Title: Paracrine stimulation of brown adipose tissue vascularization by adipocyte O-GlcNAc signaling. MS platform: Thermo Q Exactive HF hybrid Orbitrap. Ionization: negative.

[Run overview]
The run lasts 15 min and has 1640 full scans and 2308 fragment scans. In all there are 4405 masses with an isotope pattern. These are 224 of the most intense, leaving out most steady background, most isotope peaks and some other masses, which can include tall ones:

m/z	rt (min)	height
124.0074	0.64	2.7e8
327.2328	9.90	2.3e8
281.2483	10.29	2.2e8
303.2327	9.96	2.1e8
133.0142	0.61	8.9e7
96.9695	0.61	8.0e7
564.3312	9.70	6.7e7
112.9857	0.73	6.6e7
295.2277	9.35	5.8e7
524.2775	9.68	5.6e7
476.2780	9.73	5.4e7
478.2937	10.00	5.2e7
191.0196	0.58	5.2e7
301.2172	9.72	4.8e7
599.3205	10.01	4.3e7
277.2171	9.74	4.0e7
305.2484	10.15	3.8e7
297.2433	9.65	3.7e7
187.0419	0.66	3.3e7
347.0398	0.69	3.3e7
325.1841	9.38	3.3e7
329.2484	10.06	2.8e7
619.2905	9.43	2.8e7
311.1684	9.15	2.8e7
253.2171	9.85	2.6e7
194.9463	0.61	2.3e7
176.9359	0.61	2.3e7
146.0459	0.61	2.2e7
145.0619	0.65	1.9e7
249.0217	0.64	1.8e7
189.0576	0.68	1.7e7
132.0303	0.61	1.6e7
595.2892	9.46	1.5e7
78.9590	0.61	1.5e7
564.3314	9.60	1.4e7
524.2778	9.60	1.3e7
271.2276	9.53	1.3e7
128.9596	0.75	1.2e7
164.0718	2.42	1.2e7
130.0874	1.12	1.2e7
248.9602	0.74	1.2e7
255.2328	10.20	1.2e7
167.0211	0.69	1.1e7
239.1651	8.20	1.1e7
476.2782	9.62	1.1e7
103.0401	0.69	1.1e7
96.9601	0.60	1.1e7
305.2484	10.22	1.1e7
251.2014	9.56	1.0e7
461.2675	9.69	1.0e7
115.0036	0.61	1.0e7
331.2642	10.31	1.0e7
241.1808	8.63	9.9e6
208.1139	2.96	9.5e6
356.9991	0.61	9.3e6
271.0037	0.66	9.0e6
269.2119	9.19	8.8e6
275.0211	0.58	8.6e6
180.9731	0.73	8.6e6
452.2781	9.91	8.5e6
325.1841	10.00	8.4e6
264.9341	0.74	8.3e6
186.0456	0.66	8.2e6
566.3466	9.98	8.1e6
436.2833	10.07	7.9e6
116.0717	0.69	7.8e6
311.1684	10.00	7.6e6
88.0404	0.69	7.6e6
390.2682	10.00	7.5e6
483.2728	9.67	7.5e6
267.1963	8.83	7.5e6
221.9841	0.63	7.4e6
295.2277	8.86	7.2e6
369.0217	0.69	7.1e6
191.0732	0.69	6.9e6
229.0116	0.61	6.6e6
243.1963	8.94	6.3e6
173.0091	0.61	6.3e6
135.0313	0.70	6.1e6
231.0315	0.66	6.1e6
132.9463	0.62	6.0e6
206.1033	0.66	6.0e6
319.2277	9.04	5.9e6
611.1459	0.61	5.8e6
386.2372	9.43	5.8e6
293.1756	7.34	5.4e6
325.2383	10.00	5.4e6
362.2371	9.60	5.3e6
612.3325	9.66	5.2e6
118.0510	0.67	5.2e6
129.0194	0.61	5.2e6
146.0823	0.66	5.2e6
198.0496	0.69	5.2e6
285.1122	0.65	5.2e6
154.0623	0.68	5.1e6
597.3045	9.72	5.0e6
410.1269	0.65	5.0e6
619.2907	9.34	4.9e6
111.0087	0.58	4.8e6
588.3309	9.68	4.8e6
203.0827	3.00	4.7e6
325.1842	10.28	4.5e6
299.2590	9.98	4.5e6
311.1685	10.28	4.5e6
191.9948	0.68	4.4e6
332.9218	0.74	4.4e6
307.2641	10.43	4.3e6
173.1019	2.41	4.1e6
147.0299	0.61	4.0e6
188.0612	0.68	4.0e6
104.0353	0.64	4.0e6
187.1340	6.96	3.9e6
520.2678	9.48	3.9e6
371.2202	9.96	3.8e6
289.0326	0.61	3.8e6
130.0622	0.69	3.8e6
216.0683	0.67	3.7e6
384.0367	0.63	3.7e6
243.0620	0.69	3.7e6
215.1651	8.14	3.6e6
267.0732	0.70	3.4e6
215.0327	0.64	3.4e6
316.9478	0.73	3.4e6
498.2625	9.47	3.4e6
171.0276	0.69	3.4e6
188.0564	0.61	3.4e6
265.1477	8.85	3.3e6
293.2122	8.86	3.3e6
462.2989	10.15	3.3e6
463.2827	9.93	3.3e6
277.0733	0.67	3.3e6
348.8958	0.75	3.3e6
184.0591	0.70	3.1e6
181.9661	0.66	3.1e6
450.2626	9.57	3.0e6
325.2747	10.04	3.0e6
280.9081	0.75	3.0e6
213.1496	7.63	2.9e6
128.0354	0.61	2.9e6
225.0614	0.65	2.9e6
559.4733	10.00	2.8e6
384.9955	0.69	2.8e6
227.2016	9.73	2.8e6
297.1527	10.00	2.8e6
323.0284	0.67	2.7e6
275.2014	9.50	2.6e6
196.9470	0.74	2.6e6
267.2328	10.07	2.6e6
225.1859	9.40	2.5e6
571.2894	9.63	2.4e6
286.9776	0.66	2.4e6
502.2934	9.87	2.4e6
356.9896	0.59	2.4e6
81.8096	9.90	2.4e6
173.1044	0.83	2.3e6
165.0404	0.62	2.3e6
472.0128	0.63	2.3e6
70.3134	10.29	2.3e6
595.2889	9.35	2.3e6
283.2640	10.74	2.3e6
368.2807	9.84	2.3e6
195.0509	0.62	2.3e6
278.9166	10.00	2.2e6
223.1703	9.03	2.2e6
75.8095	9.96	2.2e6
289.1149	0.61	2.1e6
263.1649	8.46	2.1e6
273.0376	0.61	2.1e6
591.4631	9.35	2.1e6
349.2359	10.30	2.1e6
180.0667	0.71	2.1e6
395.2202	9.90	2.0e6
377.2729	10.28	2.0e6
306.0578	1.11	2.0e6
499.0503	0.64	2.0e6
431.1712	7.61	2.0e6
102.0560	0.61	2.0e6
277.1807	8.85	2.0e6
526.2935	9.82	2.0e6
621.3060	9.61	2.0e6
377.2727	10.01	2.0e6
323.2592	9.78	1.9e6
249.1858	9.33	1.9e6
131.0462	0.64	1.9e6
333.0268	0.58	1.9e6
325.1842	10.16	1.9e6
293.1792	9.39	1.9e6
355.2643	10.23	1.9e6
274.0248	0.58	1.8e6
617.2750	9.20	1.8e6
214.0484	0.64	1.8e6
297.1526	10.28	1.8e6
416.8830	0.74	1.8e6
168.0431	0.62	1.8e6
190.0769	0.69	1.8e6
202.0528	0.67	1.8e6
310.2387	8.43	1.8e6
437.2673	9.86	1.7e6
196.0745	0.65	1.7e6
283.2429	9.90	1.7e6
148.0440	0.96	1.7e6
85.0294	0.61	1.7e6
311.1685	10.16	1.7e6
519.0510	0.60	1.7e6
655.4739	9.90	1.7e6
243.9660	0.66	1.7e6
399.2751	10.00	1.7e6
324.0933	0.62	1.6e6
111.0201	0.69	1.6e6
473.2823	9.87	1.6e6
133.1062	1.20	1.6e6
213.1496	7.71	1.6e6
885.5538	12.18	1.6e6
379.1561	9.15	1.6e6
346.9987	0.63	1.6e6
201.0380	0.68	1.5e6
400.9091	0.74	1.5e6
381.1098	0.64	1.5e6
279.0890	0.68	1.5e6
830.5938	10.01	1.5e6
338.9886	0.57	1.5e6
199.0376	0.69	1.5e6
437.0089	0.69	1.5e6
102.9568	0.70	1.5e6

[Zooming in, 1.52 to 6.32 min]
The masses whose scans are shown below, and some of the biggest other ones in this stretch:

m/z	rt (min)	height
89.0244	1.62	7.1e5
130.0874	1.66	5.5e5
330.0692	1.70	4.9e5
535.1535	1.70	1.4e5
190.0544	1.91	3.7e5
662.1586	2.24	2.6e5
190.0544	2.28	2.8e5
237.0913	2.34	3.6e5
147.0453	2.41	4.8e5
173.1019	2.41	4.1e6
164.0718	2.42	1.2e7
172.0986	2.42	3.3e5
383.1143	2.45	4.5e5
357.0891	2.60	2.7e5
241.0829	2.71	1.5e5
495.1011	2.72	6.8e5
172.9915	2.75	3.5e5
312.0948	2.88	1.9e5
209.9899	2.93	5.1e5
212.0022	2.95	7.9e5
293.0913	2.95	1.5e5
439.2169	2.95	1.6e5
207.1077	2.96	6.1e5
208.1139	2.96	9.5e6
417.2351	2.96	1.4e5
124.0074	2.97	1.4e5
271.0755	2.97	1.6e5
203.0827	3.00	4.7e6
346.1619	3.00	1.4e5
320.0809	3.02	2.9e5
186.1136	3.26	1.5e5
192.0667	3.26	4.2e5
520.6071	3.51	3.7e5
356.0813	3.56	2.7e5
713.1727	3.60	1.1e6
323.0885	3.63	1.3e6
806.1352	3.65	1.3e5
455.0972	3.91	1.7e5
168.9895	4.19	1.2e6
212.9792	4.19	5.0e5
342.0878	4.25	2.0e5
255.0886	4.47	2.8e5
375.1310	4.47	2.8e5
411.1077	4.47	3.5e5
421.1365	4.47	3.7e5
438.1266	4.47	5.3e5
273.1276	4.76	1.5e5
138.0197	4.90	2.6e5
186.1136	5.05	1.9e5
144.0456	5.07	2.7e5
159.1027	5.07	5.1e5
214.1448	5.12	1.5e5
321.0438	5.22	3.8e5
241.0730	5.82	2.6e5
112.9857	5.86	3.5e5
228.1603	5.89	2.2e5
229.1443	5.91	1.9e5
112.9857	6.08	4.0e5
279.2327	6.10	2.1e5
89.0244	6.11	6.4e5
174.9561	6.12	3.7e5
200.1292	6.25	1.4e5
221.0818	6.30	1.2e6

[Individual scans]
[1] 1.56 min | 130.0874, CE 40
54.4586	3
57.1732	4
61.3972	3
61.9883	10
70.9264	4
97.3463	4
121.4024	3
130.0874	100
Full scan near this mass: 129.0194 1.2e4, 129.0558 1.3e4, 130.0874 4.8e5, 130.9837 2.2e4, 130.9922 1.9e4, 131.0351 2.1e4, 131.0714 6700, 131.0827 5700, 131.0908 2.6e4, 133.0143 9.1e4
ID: Composition C6H12NO2-; not identified further. This scan alone may not settle the call.

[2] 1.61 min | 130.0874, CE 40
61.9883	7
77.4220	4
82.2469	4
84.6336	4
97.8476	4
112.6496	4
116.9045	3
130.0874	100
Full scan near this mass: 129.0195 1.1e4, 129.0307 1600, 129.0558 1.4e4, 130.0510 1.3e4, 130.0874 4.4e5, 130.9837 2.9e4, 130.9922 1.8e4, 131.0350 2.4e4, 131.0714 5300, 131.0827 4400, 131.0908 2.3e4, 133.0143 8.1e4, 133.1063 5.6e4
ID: Composition C6H12NO2-; not identified further. This scan alone may not settle the call.

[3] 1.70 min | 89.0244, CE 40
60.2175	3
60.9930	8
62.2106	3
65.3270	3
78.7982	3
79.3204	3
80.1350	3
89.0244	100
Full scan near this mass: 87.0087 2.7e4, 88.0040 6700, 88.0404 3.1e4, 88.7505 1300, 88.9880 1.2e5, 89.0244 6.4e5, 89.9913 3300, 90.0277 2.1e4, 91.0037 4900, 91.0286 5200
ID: Composition C3H5O3-; not identified further. This scan alone may not settle the call.

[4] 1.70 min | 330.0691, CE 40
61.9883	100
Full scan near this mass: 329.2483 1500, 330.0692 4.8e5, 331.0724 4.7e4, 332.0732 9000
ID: Not annotated.

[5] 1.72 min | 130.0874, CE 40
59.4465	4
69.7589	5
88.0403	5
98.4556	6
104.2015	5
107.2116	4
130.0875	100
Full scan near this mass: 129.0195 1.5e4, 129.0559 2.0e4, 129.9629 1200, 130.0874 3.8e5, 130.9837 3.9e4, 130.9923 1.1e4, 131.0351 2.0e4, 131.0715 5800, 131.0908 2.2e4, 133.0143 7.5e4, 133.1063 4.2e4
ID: Composition C6H12NO2-; not identified further. This scan alone may not settle the call.

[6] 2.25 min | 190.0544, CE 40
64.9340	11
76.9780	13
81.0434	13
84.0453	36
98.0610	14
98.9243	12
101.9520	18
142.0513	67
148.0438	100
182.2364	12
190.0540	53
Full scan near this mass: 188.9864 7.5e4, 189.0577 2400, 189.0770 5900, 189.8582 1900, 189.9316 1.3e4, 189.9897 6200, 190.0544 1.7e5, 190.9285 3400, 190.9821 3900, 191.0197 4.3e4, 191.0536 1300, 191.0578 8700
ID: [M-H]- of C7H13NO3S: N-acetyl-dl-methionine, CSCCC(NC(C)=O)C(=O)O. Estimated probability 0.90. Class: Carboxylic acids and derivatives.
Chance of each structure for C7H13NO3S [M-H]-:
- N-acetyl-dl-methionine, CSCCC(NC(C)=O)C(=O)O (90%)
- something else (10%)
Peaks:
- 84.0453 C4H6NO-
- 98.0610 C5H8NO- (C2H4O2S lost)
- 142.0513 C6H8NO3- (CH4S lost)
- 148.0438 C5H10NO2S- (C2H2O lost)
- 190.0540 C7H12NO3S- (precursor)

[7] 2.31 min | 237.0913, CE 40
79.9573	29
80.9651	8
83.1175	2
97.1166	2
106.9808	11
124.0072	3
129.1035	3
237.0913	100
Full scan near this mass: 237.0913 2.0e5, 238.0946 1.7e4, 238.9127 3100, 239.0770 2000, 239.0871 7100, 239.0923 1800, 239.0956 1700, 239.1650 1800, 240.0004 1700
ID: Likely formula C8H18N2O4S ([M-H]-, ion C8H17N2O4S-). Estimated probability 0.98. Class: Carboxylic acids and derivatives.
Peaks:
- 80.9651 HO3S-
- 106.9808 C2H3O3S-
- 124.0072 C2H6NO3S-
- 129.1035 C6H13N2O-
- 237.0913 C8H17N2O4S- (precursor)

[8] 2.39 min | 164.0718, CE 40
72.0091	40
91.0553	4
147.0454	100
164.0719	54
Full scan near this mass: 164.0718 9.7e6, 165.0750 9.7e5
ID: [M-H]- of C9H11NO2: Phenylalanine, NC(Cc1ccccc1)C(=O)O. Estimated probability 0.97. Class: Carboxylic acids and derivatives.
Chance of each structure for C9H11NO2 [M-H]-:
- Phenylalanine, NC(Cc1ccccc1)C(=O)O (97%)
- something else (3%)
Peaks:
- 72.0091 C2H2NO2- (C7H8 lost)
- 91.0553 C7H7- (C2H3NO2 lost)
- 147.0454 C9H7O2- (NH3 lost)
- 164.0719 C9H10NO2- (precursor)

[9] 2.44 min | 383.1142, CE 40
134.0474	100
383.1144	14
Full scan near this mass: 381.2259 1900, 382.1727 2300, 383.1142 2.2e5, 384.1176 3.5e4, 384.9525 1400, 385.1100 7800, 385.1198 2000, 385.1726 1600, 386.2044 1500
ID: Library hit: S-adenosylhomocysteine; C14H20N6O5S; [M-H]-; Nc1ncnc2c1ncn2C1OC(CSCCC(N)C(=O)O)C(O)C1O. Class: Nucleosides, nucleotides, and analogues > 5-deoxyribonucleosides.
Peaks:
- 134.0474 C5H4N5- deprotonated adenine
- 383.1144 C14H19N6O5S- (precursor)

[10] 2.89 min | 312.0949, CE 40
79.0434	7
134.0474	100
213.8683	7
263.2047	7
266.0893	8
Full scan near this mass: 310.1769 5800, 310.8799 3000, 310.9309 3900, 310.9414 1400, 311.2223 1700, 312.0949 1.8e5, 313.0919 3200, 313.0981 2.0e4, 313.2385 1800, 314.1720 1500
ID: Composition C11H14N5O6-; not identified further. Estimated probability 1.00.
Peaks:
- 134.0474 C5H4N5-
- 266.0893 C10H12N5O4- (CH2O2 lost)

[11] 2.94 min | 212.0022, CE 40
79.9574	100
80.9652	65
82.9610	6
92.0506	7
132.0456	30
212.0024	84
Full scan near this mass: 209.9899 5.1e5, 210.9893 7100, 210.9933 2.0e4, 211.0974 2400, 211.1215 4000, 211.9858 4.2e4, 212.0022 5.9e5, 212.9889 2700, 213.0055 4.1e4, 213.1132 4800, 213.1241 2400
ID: Indoxyl sulfate, C8H7NO4S, [M-H]-, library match (level 2). SMILES O=S(=O)(O)Oc1c[nH]c2ccccc12. Compound class: Organic sulfuric acids and derivatives.
Peaks:
- 80.9652 HO3S-
- 92.0506 C6H6N-
- 132.0456 C8H6NO- (SO3 lost)
- 212.0024 C8H6NO4S- (precursor)

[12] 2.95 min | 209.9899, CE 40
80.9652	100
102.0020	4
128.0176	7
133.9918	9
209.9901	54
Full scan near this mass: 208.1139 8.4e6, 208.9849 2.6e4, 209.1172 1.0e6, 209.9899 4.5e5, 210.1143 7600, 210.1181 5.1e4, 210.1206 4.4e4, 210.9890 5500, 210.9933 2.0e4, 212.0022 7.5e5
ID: Likely formula C5H9NO4S2 ([M-H]-, ion C5H8NO4S2-). Estimated probability 0.99.
Peaks:
- 80.9652 HO3S-
- 102.0020 C3H4NOS-
- 128.0176 C5H6NOS- (H2O3S lost)
- 133.9918 C3H4NO3S- (C2H4OS lost)
- 209.9901 C5H8NO4S2- (precursor)

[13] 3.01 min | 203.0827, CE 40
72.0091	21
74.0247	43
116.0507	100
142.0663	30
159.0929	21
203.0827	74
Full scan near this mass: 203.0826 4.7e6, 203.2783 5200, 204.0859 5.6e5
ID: Tryptophan, C11H12N2O2, [M-H]-, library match (level 2). SMILES NC(Cc1c[nH]c2ccccc12)C(=O)O. Class: Organoheterocyclic compounds > Indoles and derivatives.
Peaks:
- 72.0091 C2H2NO2-
- 74.0247 C2H4NO2- glycinate
- 116.0507 C8H6N- (C3H5NO2 lost)
- 142.0663 C10H8N- (CH3NO2 lost)
- 159.0929 C10H11N2- (CO2 lost)
- 203.0827 C11H11N2O2- (precursor)

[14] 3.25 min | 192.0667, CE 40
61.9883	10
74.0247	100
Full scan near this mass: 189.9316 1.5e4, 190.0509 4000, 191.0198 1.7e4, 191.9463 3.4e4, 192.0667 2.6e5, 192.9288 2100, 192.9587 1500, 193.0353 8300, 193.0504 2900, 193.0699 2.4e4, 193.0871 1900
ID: [M-H]- of C10H11NO3: Phenylacetylglycine, O=C(O)CNC(=O)Cc1ccccc1. Estimated probability 0.94. Class: Carboxylic acids and derivatives.
Chance of each structure for C10H11NO3 [M-H]-:
- Phenylacetylglycine, O=C(O)CNC(=O)Cc1ccccc1 (94%)
- something else (6%)
Peaks:
- 74.0247 C2H4NO2- glycinate

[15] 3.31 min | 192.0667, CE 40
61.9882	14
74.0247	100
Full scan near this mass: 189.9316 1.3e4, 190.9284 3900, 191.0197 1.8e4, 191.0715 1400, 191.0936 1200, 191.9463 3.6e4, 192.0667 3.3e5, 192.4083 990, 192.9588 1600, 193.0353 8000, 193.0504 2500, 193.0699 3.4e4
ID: Composition C10H10NO3-; not identified further. Estimated probability 1.00. Class: Carboxylic acids and derivatives.
Peaks:
- 74.0247 C2H4NO2-

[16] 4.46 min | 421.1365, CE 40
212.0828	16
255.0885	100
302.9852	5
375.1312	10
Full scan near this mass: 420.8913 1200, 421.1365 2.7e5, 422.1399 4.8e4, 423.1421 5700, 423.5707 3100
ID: Composition C18H21N4O8-; not identified further. Estimated probability 1.00. Class: Pteridines and derivatives.
Peaks:
- 212.0828 C12H10N3O-
- 375.1312 C17H19N4O6- (CH2O2 lost)

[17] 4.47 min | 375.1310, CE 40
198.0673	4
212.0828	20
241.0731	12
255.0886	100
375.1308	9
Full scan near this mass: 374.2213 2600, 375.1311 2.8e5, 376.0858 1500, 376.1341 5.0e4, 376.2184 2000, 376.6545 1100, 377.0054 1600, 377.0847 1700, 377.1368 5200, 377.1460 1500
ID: Appears at about the same time as scan 16, and together they fit one molecule, C17H20N4O6, as [M+HCOO]- there and [M-H]- here. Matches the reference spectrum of Riboflavin. Formula C17H20N4O6, ion [M-H]-, structure Cc1cc2nc3c(=O)[nH]c(=O)nc-3n(CC(O)C(O)C(O)CO)c2cc1C. Belongs to Organoheterocyclic compounds / Pteridines and derivatives.
Peaks:
- 212.0828 C12H10N3O-
- 375.1308 C17H19N4O6- (precursor)

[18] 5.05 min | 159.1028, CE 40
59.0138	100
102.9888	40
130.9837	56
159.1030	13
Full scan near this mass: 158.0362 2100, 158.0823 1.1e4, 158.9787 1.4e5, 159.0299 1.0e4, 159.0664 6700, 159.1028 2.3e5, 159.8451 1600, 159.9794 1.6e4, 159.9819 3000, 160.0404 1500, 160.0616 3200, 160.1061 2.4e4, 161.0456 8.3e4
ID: Likely formula C8H16O3 ([M-H]-, ion C8H15O3-). Estimated probability 0.88.
Chance of each structure for C8H16O3 [M-H]-:
- 3-Hydroxyoctanoic acid, CCCCCC(O)CC(=O)O (29%)
- 3-hydroxy-isoheptanoic acid, CC(C)CCC(O)CC(=O)O (12%)
- something else (59%)
Peaks:
- 59.0138 C2H3O2-
- 159.1030 C8H15O3- (precursor)

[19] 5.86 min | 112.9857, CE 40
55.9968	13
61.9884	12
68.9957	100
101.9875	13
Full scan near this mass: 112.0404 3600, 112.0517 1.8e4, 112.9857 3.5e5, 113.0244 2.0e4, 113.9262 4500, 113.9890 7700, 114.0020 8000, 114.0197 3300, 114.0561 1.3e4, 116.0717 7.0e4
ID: Composition C2F3O2-; not identified further. Estimated probability 0.96. Class: Carboxylic acids and derivatives.
Peaks:
- 68.9957 CF3- (CO2 lost)

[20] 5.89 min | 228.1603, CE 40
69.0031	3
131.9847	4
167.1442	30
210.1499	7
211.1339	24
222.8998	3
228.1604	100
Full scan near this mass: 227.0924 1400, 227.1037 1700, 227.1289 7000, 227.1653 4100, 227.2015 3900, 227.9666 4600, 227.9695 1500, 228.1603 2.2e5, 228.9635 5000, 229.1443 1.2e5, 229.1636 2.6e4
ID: Likely formula C12H23NO3 ([M-H]-, ion C12H22NO3-). Estimated probability 0.98. Class: Fatty Acyls.
Chance of each structure for C12H23NO3 [M-H]-:
- 12-amino-12-oxododecanoic acid, NC(=O)CCCCCCCCCCC(=O)O (in silico) (12%)
- something else (88%)
Peaks:
- 167.1442 C11H19O- (CH3NO2 lost)
- 210.1499 C12H20NO2- (H2O lost)
- 211.1339 C12H19O3- (NH3 lost)
- 228.1604 C12H22NO3- (precursor)

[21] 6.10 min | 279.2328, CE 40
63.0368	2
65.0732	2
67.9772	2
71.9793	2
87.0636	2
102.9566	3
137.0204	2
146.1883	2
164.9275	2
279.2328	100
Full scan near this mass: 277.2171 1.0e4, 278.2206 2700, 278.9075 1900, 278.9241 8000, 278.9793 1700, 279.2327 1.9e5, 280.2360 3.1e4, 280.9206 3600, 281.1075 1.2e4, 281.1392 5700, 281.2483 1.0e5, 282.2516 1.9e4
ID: Ion formula probably C18H31O2-.

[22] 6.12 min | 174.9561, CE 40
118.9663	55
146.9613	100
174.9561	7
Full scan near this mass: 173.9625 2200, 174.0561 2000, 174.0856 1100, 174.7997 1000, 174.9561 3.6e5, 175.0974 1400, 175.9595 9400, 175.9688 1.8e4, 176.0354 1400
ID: Reads as inorganic or metal-containing ion. This scan alone may not settle the call. Estimated probability 0.78.

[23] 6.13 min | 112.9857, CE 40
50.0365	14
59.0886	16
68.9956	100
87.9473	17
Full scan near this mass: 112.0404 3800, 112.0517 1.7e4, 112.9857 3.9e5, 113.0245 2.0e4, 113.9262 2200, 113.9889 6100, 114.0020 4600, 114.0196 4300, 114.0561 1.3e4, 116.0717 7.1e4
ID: Tentatively Trifluoroacetic acid, O=C(O)C(F)(F)F (C2HF3O2, [M-H]-). Estimated probability 0.58. Class: Carboxylic acids and derivatives.
Chance of each structure for C2HF3O2 [M-H]-:
- Trifluoroacetic acid, O=C(O)C(F)(F)F (58%)
- 2,2-difluoro-2-hydroxyacetyl fluoride, O=C(F)C(O)(F)F (11%)
- 3,3,4-trifluorodioxetane, FC1OOC1(F)F (4%)
- something else (27%)
Peaks:
- 68.9956 CF3- (CO2 lost)

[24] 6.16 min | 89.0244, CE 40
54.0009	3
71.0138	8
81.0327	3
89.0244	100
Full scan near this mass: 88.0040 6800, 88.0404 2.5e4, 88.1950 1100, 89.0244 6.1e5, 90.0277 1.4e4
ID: Likely formula C3H6O3 ([M-H]-, ion C3H5O3-). Estimated probability 0.89.
Peaks:
- 71.0138 C3H3O2- (H2O lost)
- 89.0244 C3H5O3- (precursor)

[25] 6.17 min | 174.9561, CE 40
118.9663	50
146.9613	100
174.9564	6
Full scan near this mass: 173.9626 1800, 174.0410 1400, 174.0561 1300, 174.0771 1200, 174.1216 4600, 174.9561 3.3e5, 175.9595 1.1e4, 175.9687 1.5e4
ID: Reads as inorganic or metal-containing ion. Estimated probability 0.80.

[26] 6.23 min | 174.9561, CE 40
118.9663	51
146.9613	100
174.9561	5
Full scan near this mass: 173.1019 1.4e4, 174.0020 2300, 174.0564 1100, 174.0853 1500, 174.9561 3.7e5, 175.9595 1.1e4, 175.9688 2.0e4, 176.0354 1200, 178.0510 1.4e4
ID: Reads as inorganic or metal-containing ion. This scan alone may not settle the call. Estimated probability 0.78.

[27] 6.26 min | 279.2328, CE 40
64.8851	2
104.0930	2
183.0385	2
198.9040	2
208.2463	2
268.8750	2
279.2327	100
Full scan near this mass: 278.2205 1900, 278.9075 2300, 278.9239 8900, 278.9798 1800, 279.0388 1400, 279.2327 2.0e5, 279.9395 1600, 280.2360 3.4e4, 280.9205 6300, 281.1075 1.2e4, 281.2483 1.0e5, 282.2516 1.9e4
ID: Ion formula probably C18H31O2-.

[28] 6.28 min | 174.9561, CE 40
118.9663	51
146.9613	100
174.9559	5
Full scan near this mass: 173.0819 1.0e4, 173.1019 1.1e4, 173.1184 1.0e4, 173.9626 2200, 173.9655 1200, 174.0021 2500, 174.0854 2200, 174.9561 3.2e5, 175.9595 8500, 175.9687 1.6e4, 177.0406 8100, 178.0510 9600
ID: Reads as inorganic or metal-containing ion. This scan alone may not settle the call. Estimated probability 0.78.

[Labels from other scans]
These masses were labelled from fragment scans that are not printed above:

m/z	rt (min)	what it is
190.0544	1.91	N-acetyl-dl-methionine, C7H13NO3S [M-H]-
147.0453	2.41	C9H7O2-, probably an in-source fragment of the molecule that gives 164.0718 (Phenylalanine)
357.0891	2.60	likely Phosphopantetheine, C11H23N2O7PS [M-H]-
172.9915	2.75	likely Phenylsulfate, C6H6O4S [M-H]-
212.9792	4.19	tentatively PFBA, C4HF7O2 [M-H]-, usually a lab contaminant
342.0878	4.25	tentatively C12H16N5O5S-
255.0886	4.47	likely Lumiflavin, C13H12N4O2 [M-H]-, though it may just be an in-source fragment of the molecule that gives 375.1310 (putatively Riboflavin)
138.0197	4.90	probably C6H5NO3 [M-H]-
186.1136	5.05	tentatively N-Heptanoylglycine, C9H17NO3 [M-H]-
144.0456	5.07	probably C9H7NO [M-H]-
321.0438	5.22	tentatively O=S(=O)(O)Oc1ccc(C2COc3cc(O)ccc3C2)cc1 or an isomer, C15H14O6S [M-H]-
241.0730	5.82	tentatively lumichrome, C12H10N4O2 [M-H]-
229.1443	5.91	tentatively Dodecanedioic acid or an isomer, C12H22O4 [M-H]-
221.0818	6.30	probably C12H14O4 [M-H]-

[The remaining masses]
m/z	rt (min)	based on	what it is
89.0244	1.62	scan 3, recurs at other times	probably C3H5O3- (perhaps background, or a peak's tail)
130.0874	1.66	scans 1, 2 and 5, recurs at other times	probably C6H12NO2- (perhaps background, or a peak's tail)
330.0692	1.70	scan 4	no label
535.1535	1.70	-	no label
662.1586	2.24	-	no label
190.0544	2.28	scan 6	N-acetyl-dl-methionine, C7H13NO3S [M-H]-
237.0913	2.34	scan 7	probably C8H18N2O4S [M-H]-
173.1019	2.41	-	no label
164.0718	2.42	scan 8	Phenylalanine, C9H11NO2 [M-H]-
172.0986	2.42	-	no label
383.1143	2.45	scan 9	putatively S-adenosylhomocysteine, C14H20N6O5S [M-H]-
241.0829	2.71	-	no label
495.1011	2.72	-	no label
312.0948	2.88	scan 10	C11H14N5O6-
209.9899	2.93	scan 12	probably C5H9NO4S2 [M-H]-
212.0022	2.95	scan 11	putatively Indoxyl sulfate, C8H7NO4S [M-H]-
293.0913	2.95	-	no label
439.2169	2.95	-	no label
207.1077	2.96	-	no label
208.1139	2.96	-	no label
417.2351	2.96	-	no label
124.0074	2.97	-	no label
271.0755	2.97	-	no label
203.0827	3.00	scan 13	putatively Tryptophan, C11H12N2O2 [M-H]-
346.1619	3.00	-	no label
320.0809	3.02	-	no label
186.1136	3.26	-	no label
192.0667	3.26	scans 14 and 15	Phenylacetylglycine, C10H11NO3 [M-H]-
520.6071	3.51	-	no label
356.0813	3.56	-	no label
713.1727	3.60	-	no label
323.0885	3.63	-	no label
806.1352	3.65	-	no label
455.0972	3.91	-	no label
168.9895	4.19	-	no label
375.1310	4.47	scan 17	putatively Riboflavin, C17H20N4O6 [M-H]-
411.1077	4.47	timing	probably [M+Cl]- of the molecule that gives 375.1310 (putatively Riboflavin)
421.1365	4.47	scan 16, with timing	probably [M+HCOO]- of the molecule that gives 375.1310 (putatively Riboflavin)
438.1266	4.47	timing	probably [M+NO3]- of the molecule that gives 375.1310 (putatively Riboflavin)
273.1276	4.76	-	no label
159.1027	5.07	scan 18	probably C8H16O3 [M-H]-
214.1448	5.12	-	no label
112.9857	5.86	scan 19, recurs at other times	C2F3O2- (perhaps background, or a peak's tail)
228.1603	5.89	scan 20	probably C12H23NO3 [M-H]-
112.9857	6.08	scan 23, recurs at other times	tentatively Trifluoroacetic acid, C2HF3O2 [M-H]-, usually a lab contaminant (perhaps background, or a peak's tail)
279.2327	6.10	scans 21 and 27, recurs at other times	tentatively C18H31O2- (perhaps background, or a peak's tail)
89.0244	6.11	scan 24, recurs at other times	probably C3H6O3 [M-H]- (perhaps background, or a peak's tail)
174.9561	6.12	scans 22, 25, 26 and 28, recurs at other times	probably an inorganic or metal-containing ion (perhaps background, or a peak's tail)
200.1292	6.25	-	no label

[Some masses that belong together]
- At 2.42 min, 2 masses probably come from one molecule, Phenylalanine (C9H11NO2): 164.0718 [M-H]- and 147.0453 fragment.
- At 4.47 min, 4 masses probably come from one molecule, putatively Riboflavin (C17H20N4O6): 375.1310 [M-H]-, 421.1365 [M+HCOO]-, 411.1077 [M+Cl]- and 438.1266 [M+NO3]-.